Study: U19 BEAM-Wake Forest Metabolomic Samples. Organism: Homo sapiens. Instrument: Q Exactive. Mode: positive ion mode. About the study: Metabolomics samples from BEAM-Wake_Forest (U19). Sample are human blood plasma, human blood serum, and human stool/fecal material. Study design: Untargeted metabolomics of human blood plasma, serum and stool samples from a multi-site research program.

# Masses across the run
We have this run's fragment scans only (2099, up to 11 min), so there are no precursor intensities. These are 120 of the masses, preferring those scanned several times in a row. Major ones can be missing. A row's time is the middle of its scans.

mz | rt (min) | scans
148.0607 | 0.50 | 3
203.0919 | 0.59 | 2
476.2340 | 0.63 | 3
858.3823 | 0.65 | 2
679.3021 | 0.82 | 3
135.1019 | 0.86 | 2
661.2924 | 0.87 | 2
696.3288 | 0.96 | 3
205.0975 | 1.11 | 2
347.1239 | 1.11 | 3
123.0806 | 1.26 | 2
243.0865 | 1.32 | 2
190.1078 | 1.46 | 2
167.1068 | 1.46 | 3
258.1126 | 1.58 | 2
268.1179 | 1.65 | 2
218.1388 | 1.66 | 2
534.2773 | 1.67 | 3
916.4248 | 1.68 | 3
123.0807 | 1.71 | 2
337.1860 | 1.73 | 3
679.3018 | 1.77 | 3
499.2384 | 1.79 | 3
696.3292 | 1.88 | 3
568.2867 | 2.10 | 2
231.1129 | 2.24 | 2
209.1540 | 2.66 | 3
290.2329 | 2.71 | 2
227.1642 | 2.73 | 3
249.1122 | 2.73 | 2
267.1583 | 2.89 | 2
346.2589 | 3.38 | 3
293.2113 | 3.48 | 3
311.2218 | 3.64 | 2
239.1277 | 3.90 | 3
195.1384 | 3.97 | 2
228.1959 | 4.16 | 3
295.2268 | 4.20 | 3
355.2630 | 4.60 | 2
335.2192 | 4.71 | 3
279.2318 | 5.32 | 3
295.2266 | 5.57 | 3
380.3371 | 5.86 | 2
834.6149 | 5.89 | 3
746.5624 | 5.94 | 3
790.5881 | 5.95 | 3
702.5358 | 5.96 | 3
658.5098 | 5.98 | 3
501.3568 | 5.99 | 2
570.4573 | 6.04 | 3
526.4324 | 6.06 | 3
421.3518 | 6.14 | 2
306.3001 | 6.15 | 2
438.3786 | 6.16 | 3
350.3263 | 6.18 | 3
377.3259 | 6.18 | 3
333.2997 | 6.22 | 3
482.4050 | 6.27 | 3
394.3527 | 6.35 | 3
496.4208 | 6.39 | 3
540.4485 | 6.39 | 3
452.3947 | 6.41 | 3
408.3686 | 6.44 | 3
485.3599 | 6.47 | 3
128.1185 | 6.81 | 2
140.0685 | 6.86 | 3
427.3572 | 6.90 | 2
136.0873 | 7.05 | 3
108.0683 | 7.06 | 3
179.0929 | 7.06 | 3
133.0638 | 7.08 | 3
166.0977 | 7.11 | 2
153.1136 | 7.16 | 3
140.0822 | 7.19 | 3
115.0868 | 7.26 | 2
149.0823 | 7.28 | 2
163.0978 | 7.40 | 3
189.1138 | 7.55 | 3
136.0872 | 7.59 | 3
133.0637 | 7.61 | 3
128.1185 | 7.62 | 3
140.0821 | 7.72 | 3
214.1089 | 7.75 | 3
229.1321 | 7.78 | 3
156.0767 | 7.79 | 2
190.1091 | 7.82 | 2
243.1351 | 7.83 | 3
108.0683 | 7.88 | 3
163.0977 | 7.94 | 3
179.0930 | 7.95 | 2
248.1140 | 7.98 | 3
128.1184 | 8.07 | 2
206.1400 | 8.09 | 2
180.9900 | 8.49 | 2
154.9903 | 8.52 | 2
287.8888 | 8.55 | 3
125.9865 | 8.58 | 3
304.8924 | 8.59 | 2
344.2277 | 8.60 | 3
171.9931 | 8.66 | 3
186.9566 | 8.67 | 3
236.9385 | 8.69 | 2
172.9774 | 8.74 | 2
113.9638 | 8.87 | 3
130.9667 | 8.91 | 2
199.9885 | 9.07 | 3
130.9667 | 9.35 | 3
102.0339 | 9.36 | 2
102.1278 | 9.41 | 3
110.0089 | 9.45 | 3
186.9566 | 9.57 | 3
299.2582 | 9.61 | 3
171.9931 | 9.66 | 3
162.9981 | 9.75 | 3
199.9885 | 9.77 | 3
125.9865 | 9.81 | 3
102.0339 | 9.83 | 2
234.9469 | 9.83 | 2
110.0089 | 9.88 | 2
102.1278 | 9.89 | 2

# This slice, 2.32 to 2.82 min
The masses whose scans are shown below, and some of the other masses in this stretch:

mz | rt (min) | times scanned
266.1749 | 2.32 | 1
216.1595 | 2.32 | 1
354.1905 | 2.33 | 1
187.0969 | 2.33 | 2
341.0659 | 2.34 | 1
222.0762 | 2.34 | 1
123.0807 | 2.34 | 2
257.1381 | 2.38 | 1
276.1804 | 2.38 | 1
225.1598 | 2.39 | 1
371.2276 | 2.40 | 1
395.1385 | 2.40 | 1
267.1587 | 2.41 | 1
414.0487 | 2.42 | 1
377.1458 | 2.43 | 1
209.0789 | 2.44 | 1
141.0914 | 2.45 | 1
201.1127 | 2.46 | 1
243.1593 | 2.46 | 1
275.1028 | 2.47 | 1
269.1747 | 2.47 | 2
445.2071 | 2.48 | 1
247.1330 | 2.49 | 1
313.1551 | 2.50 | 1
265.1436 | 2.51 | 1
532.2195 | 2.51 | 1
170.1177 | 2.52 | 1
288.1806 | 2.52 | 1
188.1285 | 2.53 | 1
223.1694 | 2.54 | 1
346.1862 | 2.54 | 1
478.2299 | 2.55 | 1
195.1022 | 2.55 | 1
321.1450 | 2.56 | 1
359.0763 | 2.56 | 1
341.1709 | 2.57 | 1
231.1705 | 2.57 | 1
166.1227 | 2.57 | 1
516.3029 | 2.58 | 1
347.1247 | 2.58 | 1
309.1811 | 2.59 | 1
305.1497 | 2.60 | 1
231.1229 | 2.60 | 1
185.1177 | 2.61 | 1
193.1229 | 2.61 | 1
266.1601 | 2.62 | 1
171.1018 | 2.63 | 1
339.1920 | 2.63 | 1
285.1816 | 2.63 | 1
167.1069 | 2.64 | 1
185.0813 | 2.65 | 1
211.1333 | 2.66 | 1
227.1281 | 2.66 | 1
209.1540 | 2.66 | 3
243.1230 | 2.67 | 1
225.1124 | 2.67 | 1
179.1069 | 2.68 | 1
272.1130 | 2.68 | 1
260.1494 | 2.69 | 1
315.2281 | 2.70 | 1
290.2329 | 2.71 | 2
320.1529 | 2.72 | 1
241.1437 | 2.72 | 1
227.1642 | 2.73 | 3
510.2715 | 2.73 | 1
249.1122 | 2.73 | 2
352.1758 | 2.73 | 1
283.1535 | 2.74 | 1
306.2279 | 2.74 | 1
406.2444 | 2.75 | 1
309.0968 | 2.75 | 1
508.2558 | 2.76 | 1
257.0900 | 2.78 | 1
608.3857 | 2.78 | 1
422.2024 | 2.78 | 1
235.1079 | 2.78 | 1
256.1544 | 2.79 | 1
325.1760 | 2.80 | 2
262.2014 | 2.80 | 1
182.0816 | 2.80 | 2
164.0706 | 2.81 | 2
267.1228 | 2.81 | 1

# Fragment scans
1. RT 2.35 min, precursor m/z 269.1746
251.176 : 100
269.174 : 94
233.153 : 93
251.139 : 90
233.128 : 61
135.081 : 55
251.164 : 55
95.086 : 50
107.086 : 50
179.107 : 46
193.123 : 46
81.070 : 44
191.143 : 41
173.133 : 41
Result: Precursor loses H2O to 251.164, 2 H2O to 233.153. Fragments with one fitting formula: 135.081 C9H11O+, 107.086 C8H11+, 95.086 C7H11+, 81.070 C6H9+. No formula scored well. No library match.

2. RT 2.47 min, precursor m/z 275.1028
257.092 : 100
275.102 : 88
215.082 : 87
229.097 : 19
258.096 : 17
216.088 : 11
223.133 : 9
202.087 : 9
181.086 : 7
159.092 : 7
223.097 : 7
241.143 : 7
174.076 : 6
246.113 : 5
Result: C14H15N2O4+; most likely C14H14N2O4 as [M+H]+. No structure assigned.
Peaks:
159.092 = C10H11N2+
181.086 = C10H13O3+
202.087 = C12H12NO2+
215.082 = C12H11N2O2+
229.097 = C13H13N2O2+
257.092 = C14H13N2O3+
275.102 = C14H15N2O4+ precursor

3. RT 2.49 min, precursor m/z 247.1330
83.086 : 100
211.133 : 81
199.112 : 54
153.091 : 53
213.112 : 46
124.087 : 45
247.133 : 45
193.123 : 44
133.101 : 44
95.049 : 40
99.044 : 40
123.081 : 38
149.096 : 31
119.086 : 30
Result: The ion is best explained as C15H19O3+.
Peaks:
83.086 = C6H11+
95.049 = C6H7O+
99.044 = C5H7O2+
119.086 = C9H11+
123.081 = C8H11O+
133.101 = C10H13+
149.096 = C10H13O+
153.091 = C9H13O2+
193.123 = C12H17O2+
199.112 = C14H15O+
247.133 = C15H19O3+ precursor

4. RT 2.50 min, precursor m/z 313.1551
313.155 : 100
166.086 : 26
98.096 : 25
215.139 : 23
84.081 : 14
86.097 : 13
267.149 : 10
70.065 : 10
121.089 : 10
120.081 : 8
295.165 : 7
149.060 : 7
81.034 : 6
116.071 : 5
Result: C18H21N2O3+; most likely C18H20N2O3 as [M+H]+. No structure assigned.
Structure candidates for C18H20N2O3 [M+H]+, most likely first:
0.07 Phe-Phe, NC(Cc1ccccc1)C(=O)NC(Cc1ccccc1)C(=O)O
0.05 Cc1ccc(NC(=O)NC(Cc2ccccc2)C(=O)O)cc1C
0.88 none of these
Peaks:
70.065 = C4H8N+
81.034 = C5H5O+
84.081 = C5H10N+
86.097 = C5H12N+
98.096 = C6H12N+
116.071 = C5H10NO2+
120.081 = C8H10N+
121.089 = C8H11N+•
149.060 = C9H9O2+
166.086 = C9H12NO2+
267.149 = C17H19N2O+
313.155 = C18H21N2O3+ precursor

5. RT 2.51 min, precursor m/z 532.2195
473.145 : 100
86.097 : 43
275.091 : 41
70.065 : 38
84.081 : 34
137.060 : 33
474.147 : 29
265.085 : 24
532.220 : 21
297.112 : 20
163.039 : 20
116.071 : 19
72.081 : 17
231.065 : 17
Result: Fragments with one fitting formula: 137.060 C8H9O2+, 116.071 C5H10NO2+, 86.097 C5H12N+, 84.081 C5H10N+, 72.081 C4H10N+, 70.065 C4H8N+. Candidate ion formulas, none certain: C27H34NO10+, score 0.11. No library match.

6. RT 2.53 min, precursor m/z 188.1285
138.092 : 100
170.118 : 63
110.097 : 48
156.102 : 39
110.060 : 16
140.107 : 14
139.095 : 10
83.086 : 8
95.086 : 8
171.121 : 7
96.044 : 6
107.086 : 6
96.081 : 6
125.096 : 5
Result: C9H18NO3+; most likely C9H17NO3 as [M+H]+. No structure assigned.
Peaks:
83.086 = C6H11+
95.086 = C7H11+
96.044 = C5H6NO+
96.081 = C6H10N+
107.086 = C8H11+
110.060 = C6H8NO+
110.097 = C7H12N+
125.096 = C8H13O+
138.092 = C8H12NO+
140.107 = C8H14NO+
156.102 = C8H14NO2+
170.118 = C9H16NO2+

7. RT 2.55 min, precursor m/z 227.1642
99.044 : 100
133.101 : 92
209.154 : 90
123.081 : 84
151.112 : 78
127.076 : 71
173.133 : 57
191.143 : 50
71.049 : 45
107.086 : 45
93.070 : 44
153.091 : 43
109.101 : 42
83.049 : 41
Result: Precursor loses H2O to 209.154, 2 H2O to 191.143, 3 H2O to 173.133. Fragments with one fitting formula: 151.112 C10H15O+, 127.076 C7H11O2+, 123.081 C8H11O+, 109.101 C8H13+, 107.086 C8H11+, 99.044 C5H7O2+, 93.070 C7H9+, 83.049 C5H7O+, 71.049 C4H7O+. No formula scored well. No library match.

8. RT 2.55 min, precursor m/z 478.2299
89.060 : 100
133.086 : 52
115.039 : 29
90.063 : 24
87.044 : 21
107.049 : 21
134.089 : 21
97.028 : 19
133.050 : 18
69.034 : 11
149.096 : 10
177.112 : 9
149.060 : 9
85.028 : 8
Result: [M+NH4]+ of C21H32O11; probably CC(CCc1ccc(O)cc1)OC1OC(COC2OCC(O)(CO)C2O)C(O)C(O)C1O or a near isomer.
Structure candidates for C21H32O11 [M+NH4]+, most likely first:
0.22 CC(CCc1ccc(O)cc1)OC1OC(COC2OCC(O)(CO)C2O)C(O)C(O)C1O
0.78 none of these
Peaks:
69.034 = C4H5O+
85.028 = C4H5O2+
87.044 = C4H7O2+
89.060 = C4H9O2+
97.028 = C5H5O2+
107.049 = C7H7O+
115.039 = C5H7O3+
133.050 = C5H9O4+
133.086 = C6H13O3+
149.060 = C9H9O2+
149.096 = C10H13O+
177.112 = C8H17O4+

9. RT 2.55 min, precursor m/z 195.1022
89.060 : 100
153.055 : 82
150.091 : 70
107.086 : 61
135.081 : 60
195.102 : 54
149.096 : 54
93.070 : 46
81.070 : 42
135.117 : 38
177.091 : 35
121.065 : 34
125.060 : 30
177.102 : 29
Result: Precursor loses H2O to 177.091, C3H6 to 153.055, CH2O2 to 149.096, C2H4O2 to 135.081. Fragments with one fitting formula: 153.055 C8H9O3+, 150.091 C9H12NO+, 149.096 C10H13O+, 135.117 C10H15+, 135.081 C9H11O+, 125.060 C7H9O2+, 121.065 C8H9O+, 107.086 C8H11+, 93.070 C7H9+, 89.060 C4H9O2+, 81.070 C6H9+. No formula scored well. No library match.

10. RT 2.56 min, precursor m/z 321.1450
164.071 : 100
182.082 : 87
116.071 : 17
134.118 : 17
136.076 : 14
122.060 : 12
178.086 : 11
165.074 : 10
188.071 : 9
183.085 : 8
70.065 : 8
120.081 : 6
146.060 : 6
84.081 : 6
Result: Tentative composition C16H21N2O5+. This spectrum alone may not be enough to confirm it.
Peaks:
70.065 = C4H8N+
84.081 = C5H10N+
116.071 = C5H10NO2+
120.081 = C8H10N+
122.060 = C7H8NO+
134.118 = C6H16NO2+
136.076 = C8H10NO+
146.060 = C9H8NO+
164.071 = C9H10NO2+
178.086 = C10H12NO2+
182.082 = C9H12NO3+
188.071 = C11H10NO2+

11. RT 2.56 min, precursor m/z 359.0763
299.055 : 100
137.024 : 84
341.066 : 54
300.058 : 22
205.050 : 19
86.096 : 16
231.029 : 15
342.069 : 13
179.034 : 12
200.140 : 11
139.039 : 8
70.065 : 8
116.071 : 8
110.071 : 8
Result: Precursor loses H2O to 341.066, C2H4O2 to 299.055. Fragments with one fitting formula: 139.039 C7H7O3+, 116.071 C5H10NO2+, 110.071 C5H8N3+, 86.096 C5H12N+, 70.065 C4H8N+. No formula scored well. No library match.

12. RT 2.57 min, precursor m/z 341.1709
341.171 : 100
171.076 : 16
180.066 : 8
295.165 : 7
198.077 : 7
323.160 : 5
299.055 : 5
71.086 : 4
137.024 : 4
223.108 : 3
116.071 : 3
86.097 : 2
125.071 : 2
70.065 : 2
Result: C16H25N2O6+; most likely C16H24N2O6 as [M+H]+. No structure assigned.
Structure candidates for C16H24N2O6 [M+H]+, most likely first:
0.17 Miridesap, O=C(O)C1CCCN1C(=O)CCCCC(=O)N1CCCC1C(=O)O
0.83 none of these
Peaks:
70.065 = C4H8N+
71.086 = C5H11+
86.097 = C5H12N+
116.071 = C5H10NO2+
125.071 = C6H9N2O+
137.024 = C7H5O3+
171.076 = C7H11N2O3+
180.066 = C9H10NO3+
198.077 = C9H12NO4+
223.108 = C11H15N2O3+
295.165 = C15H23N2O4+
323.160 = C16H23N2O5+
341.171 = C16H25N2O6+ precursor

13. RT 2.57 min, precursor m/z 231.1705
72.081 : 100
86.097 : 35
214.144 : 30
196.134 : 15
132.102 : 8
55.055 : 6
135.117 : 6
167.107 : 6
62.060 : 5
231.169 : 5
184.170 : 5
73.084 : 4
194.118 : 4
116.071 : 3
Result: C11H23N2O3+; most likely C11H22N2O3 as [M+H]+. No structure assigned. Likely class: Carboxylic acids and derivatives.
Structure candidates for C11H22N2O3 [M+H]+, most likely first:
0.17 Valylleucine, CC(C)CC(NC(=O)C(N)C(C)C)C(=O)O
0.11 ValylIsoleucine, CCC(C)C(NC(=O)C(N)C(C)C)C(=O)O
0.72 none of these
Peaks:
55.055 = C4H7+
62.060 = C2H8NO+
72.081 = C4H10N+
86.097 = C5H12N+
132.102 = C6H14NO2+
135.117 = C10H15+
167.107 = C10H15O2+
196.134 = C11H18NO2+
214.144 = C11H20NO3+
231.169 = C11H23N2O3+ precursor

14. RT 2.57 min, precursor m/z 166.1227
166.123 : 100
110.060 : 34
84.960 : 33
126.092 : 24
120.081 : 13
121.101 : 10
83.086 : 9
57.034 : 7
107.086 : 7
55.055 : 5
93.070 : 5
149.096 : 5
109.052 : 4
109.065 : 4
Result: Composition C10H16NO+; not identified further.
Peaks:
55.055 = C4H7+
57.034 = C3H5O+
83.086 = C6H11+
93.070 = C7H9+
107.086 = C8H11+
109.052 = C6H7NO+•
109.065 = C7H9O+
110.060 = C6H8NO+
120.081 = C8H10N+
121.101 = C9H13+
126.092 = C7H12NO+
149.096 = C10H13O+
166.123 = C10H16NO+ precursor

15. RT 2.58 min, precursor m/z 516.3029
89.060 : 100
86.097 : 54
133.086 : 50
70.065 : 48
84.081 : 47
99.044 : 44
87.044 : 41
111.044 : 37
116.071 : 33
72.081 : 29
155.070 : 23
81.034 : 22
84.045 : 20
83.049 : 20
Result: Tentative composition C22H46NO12+.
Peaks:
81.034 = C5H5O+
83.049 = C5H7O+
87.044 = C4H7O2+
89.060 = C4H9O2+
99.044 = C5H7O2+
111.044 = C6H7O2+
133.086 = C6H13O3+
155.070 = C8H11O3+

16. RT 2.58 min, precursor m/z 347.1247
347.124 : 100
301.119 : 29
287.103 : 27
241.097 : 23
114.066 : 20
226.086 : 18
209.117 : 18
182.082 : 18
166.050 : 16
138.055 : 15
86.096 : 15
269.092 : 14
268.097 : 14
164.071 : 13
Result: Tentative composition C17H19N2O6+. A better scan would help confirm this.
Peaks:
86.096 = C5H12N+
138.055 = C7H8NO2+
164.071 = C9H10NO2+
166.050 = C8H8NO3+
182.082 = C9H12NO3+
226.086 = C14H12NO2+
241.097 = C14H13N2O2+
268.097 = C16H14NO3+
269.092 = C15H13N2O3+
287.103 = C15H15N2O4+
301.119 = C16H17N2O4+
347.124 = C17H19N2O6+ precursor

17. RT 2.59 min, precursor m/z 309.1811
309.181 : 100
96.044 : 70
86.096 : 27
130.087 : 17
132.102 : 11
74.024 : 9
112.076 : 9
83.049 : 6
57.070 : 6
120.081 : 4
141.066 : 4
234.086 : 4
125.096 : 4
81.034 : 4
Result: Tentative composition C16H25N2O4+. Likely class: Carboxylic acids and derivatives. A better scan would help confirm this.
Peaks:
57.070 = C4H9+
74.024 = C2H4NO2+
81.034 = C5H5O+
83.049 = C5H7O+
86.096 = C5H12N+
96.044 = C5H6NO+
112.076 = C6H10NO+
120.081 = C8H10N+
125.096 = C8H13O+
130.087 = C6H12NO2+
132.102 = C6H14NO2+
141.066 = C6H9N2O2+
309.181 = C16H25N2O4+ precursor

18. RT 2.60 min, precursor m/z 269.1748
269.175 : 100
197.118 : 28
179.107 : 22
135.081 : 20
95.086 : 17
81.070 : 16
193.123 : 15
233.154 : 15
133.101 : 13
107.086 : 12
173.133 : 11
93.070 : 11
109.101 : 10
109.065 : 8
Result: Best formula C15H24O4 as [M+H]+; not identified further.
Peaks:
81.070 = C6H9+
93.070 = C7H9+
95.086 = C7H11+
107.086 = C8H11+
109.065 = C7H9O+
109.101 = C8H13+
133.101 = C10H13+
135.081 = C9H11O+
173.133 = C13H17+
179.107 = C11H15O2+
193.123 = C12H17O2+
197.118 = C11H17O3+
233.154 = C15H21O2+
269.175 = C15H25O4+ precursor

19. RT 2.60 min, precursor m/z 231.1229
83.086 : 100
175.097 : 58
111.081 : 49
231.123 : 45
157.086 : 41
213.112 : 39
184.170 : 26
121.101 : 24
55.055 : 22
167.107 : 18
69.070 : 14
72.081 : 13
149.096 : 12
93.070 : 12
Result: C11H19O5+; most likely C11H18O5 as [M+H]+. No structure assigned.
Structure candidates for C11H18O5 [M+H]+, most likely first:
0.28 8-(oxiran-2-ylmethoxy)-8-oxooctanoic acid, O=C(O)CCCCCCC(=O)OCC1CO1
0.72 none of these
Peaks:
55.055 = C4H7+
69.070 = C5H9+
83.086 = C6H11+
93.070 = C7H9+
111.081 = C7H11O+
121.101 = C9H13+
149.096 = C10H13O+
157.086 = C8H13O3+
167.107 = C10H15O2+
175.097 = C8H15O4+
213.112 = C11H17O4+
231.123 = C11H19O5+ precursor

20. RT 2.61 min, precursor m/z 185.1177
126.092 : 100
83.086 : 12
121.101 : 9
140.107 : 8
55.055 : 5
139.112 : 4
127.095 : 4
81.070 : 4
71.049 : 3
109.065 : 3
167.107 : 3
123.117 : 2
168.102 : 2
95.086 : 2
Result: C10H17O3+; most likely C10H16O3 as [M+H]+. No structure assigned. Some main peaks are unassigned, so the spectrum may be mixed.

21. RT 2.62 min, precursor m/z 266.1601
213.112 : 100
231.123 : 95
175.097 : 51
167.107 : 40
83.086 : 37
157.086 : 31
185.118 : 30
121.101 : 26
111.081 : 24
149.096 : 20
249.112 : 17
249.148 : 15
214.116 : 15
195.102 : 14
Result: A weak lead: MG 8:1;O2, C11H20O6, [M+NH4]+.
Peaks:
83.086 = C6H11+
111.081 = C7H11O+
121.101 = C9H13+
149.096 = C10H13O+
157.086 = C8H13O3+
167.107 = C10H15O2+
175.097 = C8H15O4+
185.118 = C10H17O3+
195.102 = C11H15O3+
213.112 = C11H17O4+
231.123 = C11H19O5+

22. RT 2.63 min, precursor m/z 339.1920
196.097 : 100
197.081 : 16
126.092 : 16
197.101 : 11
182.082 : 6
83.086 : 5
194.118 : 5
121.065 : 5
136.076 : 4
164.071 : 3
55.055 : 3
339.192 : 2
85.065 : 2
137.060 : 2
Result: C17H27N2O5+; most likely C17H26N2O5 as [M+H]+. No structure assigned. A better scan would help confirm this.
Peaks:
83.086 = C6H11+
121.065 = C8H9O+
126.092 = C7H12NO+
182.082 = C9H12NO3+
194.118 = C11H16NO2+
196.097 = C10H14NO3+
197.081 = C10H13O4+
339.192 = C17H27N2O5+ precursor

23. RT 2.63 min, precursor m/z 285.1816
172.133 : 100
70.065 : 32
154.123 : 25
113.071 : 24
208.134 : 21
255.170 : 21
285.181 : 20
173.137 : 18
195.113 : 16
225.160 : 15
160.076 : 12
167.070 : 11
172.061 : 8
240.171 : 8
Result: Tentative composition C14H25N2O4+.
Peaks:
70.065 = C4H8N+
113.071 = C5H9N2O+
154.123 = C9H16NO+
167.070 = C9H11O3+
172.061 = C7H10NO4+
172.133 = C9H18NO2+
195.113 = C10H15N2O2+
208.134 = C12H18NO2+
225.160 = C12H21N2O2+
255.170 = C13H23N2O3+
285.181 = C14H25N2O4+ precursor

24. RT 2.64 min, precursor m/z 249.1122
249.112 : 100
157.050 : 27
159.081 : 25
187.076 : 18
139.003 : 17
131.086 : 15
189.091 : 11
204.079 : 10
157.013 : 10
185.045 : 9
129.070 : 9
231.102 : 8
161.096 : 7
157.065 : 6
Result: Composition C14H17O4+; not identified further.
Peaks:
129.070 = C10H9+
131.086 = C10H11+
157.050 = C7H9O4+
157.065 = C11H9O+
159.081 = C11H11O+
161.096 = C11H13O+
187.076 = C12H11O2+
189.091 = C12H13O2+
204.079 = C12H12O3+•
231.102 = C14H15O3+
249.112 = C14H17O4+ precursor

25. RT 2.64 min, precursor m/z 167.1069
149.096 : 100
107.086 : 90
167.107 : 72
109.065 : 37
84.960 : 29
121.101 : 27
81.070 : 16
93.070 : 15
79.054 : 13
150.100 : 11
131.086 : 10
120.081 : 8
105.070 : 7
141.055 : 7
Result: Elutes with scan 20, and together they fit one molecule, C10H16O3, as [M+H]+ there and [M+H-H2O]+ here. That would make the ion C10H15O2+.
Peaks:
79.054 = C6H7+
81.070 = C6H9+
93.070 = C7H9+
105.070 = C8H9+
107.086 = C8H11+
109.065 = C7H9O+
121.101 = C9H13+
131.086 = C10H11+
149.096 = C10H13O+
167.107 = C10H15O2+ precursor

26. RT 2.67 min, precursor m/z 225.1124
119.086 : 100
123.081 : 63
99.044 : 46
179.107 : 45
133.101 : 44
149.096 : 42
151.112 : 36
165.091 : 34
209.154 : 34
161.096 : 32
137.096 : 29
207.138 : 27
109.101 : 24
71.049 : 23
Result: C12H17O4+; most likely C12H16O4 as [M+H]+. No structure assigned.
Peaks:
71.049 = C4H7O+
99.044 = C5H7O2+
109.101 = C8H13+
119.086 = C9H11+
123.081 = C8H11O+
133.101 = C10H13+
137.096 = C9H13O+
149.096 = C10H13O+
151.112 = C10H15O+
161.096 = C11H13O+
165.091 = C10H13O2+
179.107 = C11H15O2+

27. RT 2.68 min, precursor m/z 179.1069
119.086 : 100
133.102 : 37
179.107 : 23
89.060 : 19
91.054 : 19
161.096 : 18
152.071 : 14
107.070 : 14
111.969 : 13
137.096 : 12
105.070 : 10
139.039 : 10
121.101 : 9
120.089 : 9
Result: C11H15O2+; most likely C11H14O2 as [M+H]+. No structure assigned.
Peaks:
91.054 = C7H7+
105.070 = C8H9+
119.086 = C9H11+
121.101 = C9H13+
133.102 = C10H13+
137.096 = C9H13O+
161.096 = C11H13O+
179.107 = C11H15O2+ precursor

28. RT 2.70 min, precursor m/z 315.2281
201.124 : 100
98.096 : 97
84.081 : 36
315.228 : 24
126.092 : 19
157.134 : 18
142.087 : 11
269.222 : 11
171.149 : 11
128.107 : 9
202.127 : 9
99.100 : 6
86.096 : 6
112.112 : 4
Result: Tentative composition C16H31N2O4+.
Peaks:
84.081 = C5H10N+
86.096 = C5H12N+
98.096 = C6H12N+
112.112 = C7H14N+
126.092 = C7H12NO+
128.107 = C7H14NO+
142.087 = C7H12NO2+
157.134 = C8H17N2O+
171.149 = C9H19N2O+
201.124 = C9H17N2O3+
269.222 = C15H29N2O2+
315.228 = C16H31N2O4+ precursor

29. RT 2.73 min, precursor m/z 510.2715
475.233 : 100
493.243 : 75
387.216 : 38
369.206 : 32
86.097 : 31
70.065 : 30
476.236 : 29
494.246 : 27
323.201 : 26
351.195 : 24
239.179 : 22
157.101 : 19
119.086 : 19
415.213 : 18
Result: Fragments with one fitting formula: 157.101 C12H13+, 119.086 C9H11+, 86.097 C5H12N+, 70.065 C4H8N+. Candidate ion formulas, none certain: C26H40NO9+, score 0.25. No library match.

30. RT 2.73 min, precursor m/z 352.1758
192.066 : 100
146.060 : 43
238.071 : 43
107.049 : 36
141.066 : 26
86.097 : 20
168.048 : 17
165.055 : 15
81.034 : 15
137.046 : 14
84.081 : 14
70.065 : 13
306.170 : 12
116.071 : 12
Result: C18H26NO6+; most likely C18H25NO6 as [M+H]+. No structure assigned. Likely class: Carboxylic acids and derivatives.
Peaks:
70.065 = C4H8N+
81.034 = C5H5O+
84.081 = C5H10N+
86.097 = C5H12N+
107.049 = C7H7O+
116.071 = C5H10NO2+
146.060 = C9H8NO+
165.055 = C9H9O3+
192.066 = C10H10NO3+
238.071 = C11H12NO5+
306.170 = C17H24NO4+

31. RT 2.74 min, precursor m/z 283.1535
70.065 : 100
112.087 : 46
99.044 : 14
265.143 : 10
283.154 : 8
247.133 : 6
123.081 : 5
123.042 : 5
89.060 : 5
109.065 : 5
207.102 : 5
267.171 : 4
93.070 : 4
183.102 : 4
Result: Precursor loses H2O to 265.143. Fragments with one fitting formula: 123.081 C8H11O+, 112.087 C5H10N3+, 99.044 C5H7O2+, 89.060 C4H9O2+, 70.065 C4H8N+. No formula scored well. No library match.

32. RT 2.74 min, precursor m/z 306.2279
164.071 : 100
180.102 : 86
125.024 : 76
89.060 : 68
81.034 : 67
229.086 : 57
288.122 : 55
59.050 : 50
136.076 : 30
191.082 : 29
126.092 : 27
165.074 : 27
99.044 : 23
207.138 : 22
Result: Tentative composition C15H32NO5+. A better scan would help confirm this.
Peaks:
59.050 = C3H7O+
81.034 = C5H5O+
89.060 = C4H9O2+
99.044 = C5H7O2+
125.024 = C6H5O3+
207.138 = C13H19O2+

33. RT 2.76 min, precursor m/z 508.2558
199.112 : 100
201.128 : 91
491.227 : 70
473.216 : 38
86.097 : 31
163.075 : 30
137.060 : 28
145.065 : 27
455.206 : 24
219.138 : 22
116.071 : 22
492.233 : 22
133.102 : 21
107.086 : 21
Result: Tentative composition C26H38NO9+.
Peaks:
107.086 = C8H11+
133.102 = C10H13+
137.060 = C8H9O2+
145.065 = C10H9O+
163.075 = C10H11O2+
199.112 = C14H15O+
201.128 = C14H17O+
219.138 = C14H19O2+
455.206 = C26H31O7+
473.216 = C26H33O8+
491.227 = C26H35O9+

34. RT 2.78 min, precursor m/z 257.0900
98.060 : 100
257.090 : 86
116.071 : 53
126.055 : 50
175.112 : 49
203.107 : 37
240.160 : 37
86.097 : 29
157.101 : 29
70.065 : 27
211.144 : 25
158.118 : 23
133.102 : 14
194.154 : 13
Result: Composition C12H14N2NaO3+; not identified further. Another ion of the same compound would help confirm this.

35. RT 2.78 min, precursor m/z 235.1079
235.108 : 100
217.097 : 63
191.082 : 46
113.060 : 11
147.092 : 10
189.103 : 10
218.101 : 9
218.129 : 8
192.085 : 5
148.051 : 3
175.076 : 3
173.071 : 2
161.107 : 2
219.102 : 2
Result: [M+H]+ of C12H14N2O3; best candidate, uncertain: 4-(2-hydroxyethyl)-6,7-dimethyl-1H-quinoxaline-2,3-dione, Cc1cc2[nH]c(=O)c(=O)n(CCO)c2cc1C.
Structure candidates for C12H14N2O3 [M+H]+, most likely first:
0.54 4-(2-hydroxyethyl)-6,7-dimethyl-1H-quinoxaline-2,3-dione, Cc1cc2[nH]c(=O)c(=O)n(CCO)c2cc1C
0.46 none of these
Peaks:
113.060 = C6H9O2+
147.092 = C9H11N2+
175.076 = C11H11O2+
189.103 = C11H13N2O+
191.082 = C10H11N2O2+
217.097 = C12H13N2O2+
235.108 = C12H15N2O3+ precursor

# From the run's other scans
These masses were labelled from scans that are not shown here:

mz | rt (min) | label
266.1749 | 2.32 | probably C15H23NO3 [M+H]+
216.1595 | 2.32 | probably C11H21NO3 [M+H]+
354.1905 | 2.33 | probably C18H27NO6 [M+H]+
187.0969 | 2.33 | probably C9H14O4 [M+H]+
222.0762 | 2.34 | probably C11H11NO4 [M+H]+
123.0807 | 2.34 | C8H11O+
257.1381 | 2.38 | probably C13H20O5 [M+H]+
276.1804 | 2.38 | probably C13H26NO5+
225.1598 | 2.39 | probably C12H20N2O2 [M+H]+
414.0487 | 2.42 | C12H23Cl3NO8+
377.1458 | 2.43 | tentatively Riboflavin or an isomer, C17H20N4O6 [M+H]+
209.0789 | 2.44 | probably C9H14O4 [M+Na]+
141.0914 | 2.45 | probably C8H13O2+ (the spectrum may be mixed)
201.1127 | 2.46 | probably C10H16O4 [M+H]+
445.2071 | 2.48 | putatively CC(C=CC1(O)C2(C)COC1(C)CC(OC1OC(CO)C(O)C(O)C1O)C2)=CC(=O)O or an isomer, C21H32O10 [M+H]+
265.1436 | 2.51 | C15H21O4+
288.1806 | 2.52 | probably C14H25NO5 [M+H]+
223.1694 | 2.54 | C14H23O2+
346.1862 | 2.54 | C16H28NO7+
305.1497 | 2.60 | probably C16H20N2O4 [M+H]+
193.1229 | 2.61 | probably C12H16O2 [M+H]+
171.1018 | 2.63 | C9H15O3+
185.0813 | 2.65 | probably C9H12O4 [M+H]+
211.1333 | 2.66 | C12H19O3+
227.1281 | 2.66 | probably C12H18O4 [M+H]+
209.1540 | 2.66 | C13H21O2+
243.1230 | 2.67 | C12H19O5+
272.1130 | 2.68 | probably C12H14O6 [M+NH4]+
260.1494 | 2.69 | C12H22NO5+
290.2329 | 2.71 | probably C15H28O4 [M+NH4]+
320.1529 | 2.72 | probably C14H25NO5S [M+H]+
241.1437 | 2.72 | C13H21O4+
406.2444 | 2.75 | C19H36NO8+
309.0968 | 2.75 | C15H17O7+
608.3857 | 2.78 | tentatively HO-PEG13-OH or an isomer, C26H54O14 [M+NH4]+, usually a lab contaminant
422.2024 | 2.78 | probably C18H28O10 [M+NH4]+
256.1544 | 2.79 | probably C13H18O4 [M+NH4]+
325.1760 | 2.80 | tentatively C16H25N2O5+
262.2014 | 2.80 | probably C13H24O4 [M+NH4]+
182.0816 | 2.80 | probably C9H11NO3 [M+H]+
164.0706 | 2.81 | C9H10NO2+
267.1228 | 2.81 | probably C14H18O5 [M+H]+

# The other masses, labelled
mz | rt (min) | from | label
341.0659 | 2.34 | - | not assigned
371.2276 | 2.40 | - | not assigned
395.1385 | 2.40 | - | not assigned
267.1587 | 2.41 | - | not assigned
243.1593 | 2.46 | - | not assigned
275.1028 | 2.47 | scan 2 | probably C14H14N2O4 [M+H]+
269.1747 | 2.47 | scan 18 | probably C15H24O4 [M+H]+
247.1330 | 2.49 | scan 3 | C15H19O3+
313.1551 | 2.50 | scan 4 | probably C18H20N2O3 [M+H]+
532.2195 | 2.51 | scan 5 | not assigned
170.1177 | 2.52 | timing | probably [M+H-H2O]+ of the molecule that gives 188.1285 (C9H17NO3)
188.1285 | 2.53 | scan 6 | probably C9H17NO3 [M+H]+
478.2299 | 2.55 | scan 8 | likely CC(CCc1ccc(O)cc1)OC1OC(COC2OCC(O)(CO)C2O)C(O)C(O)C1O or an isomer, C21H32O11 [M+NH4]+
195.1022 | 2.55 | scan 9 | not assigned
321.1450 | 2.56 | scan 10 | tentatively C16H21N2O5+
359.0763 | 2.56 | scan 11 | not assigned
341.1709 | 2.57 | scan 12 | probably C16H24N2O6 [M+H]+
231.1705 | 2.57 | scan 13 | probably C11H22N2O3 [M+H]+
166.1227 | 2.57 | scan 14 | C10H16NO+
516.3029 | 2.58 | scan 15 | tentatively C22H46NO12+
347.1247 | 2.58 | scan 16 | tentatively C17H19N2O6+
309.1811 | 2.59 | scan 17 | tentatively C16H25N2O4+
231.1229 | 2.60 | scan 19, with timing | probably [M+H-H2O]+ of the molecule that gives 266.1601 (tentatively MG 8:1;O2)
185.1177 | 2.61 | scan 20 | probably C10H16O3 [M+H]+ (the spectrum may be mixed)
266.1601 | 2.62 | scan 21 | tentatively MG 8:1;O2, C11H20O6 [M+NH4]+
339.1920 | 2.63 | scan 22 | probably C17H26N2O5 [M+H]+
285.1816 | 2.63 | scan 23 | tentatively C14H25N2O4+
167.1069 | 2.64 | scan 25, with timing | probably [M+H-H2O]+ of the molecule that gives 185.1177 (C10H16O3)
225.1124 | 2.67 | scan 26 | probably C12H16O4 [M+H]+
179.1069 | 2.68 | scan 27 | probably C11H14O2 [M+H]+
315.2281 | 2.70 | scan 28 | tentatively C16H31N2O4+
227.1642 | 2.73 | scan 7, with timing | probably [M+H-H2O]+ of the molecule that gives 262.2014 (C13H24O4)
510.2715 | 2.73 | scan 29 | not assigned
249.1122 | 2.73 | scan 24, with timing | probably [M+H-H2O]+ of the molecule that gives 267.1228 (C14H18O5)
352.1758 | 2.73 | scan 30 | probably C18H25NO6 [M+H]+
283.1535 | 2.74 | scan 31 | not assigned
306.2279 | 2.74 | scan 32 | tentatively C15H32NO5+
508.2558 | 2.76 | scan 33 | tentatively C26H38NO9+
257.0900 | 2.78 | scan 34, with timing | probably [M+Na]+ of the molecule that gives 235.1079 (C12H14N2O3)
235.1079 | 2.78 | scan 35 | tentatively 4-(2-hydroxyethyl)-6,7-dimethyl-1H-quinoxaline-2,3-dione, C12H14N2O3 [M+H]+

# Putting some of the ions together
- At 2.53 min, 2 masses probably come from one molecule, C9H17NO3: 188.1285 [M+H]+ and 170.1177 [M+H-H2O]+.
- At 2.61 min, 2 masses probably come from one molecule, C10H16O3: 185.1177 [M+H]+ and 167.1069 [M+H-H2O]+.
- At 2.62 min, 2 masses probably come from one molecule, tentatively MG 8:1;O2 (C11H20O6): 266.1601 [M+NH4]+ and 231.1229 [M+H-H2O]+.
- At 2.78 min, 2 masses probably come from one molecule, tentatively 4-(2-hydroxyethyl)-6,7-dimethyl-1H-quinoxaline-2,3-dione (C12H14N2O3): 235.1079 [M+H]+ and 257.0900 [M+Na]+.
- At 2.80 min, 2 masses probably come from one molecule, C13H24O4: 262.2014 [M+NH4]+ and 227.1642 [M+H-H2O]+.
- At 2.81 min, 2 masses probably come from one molecule, C14H18O5: 267.1228 [M+H]+ and 249.1122 [M+H-H2O]+.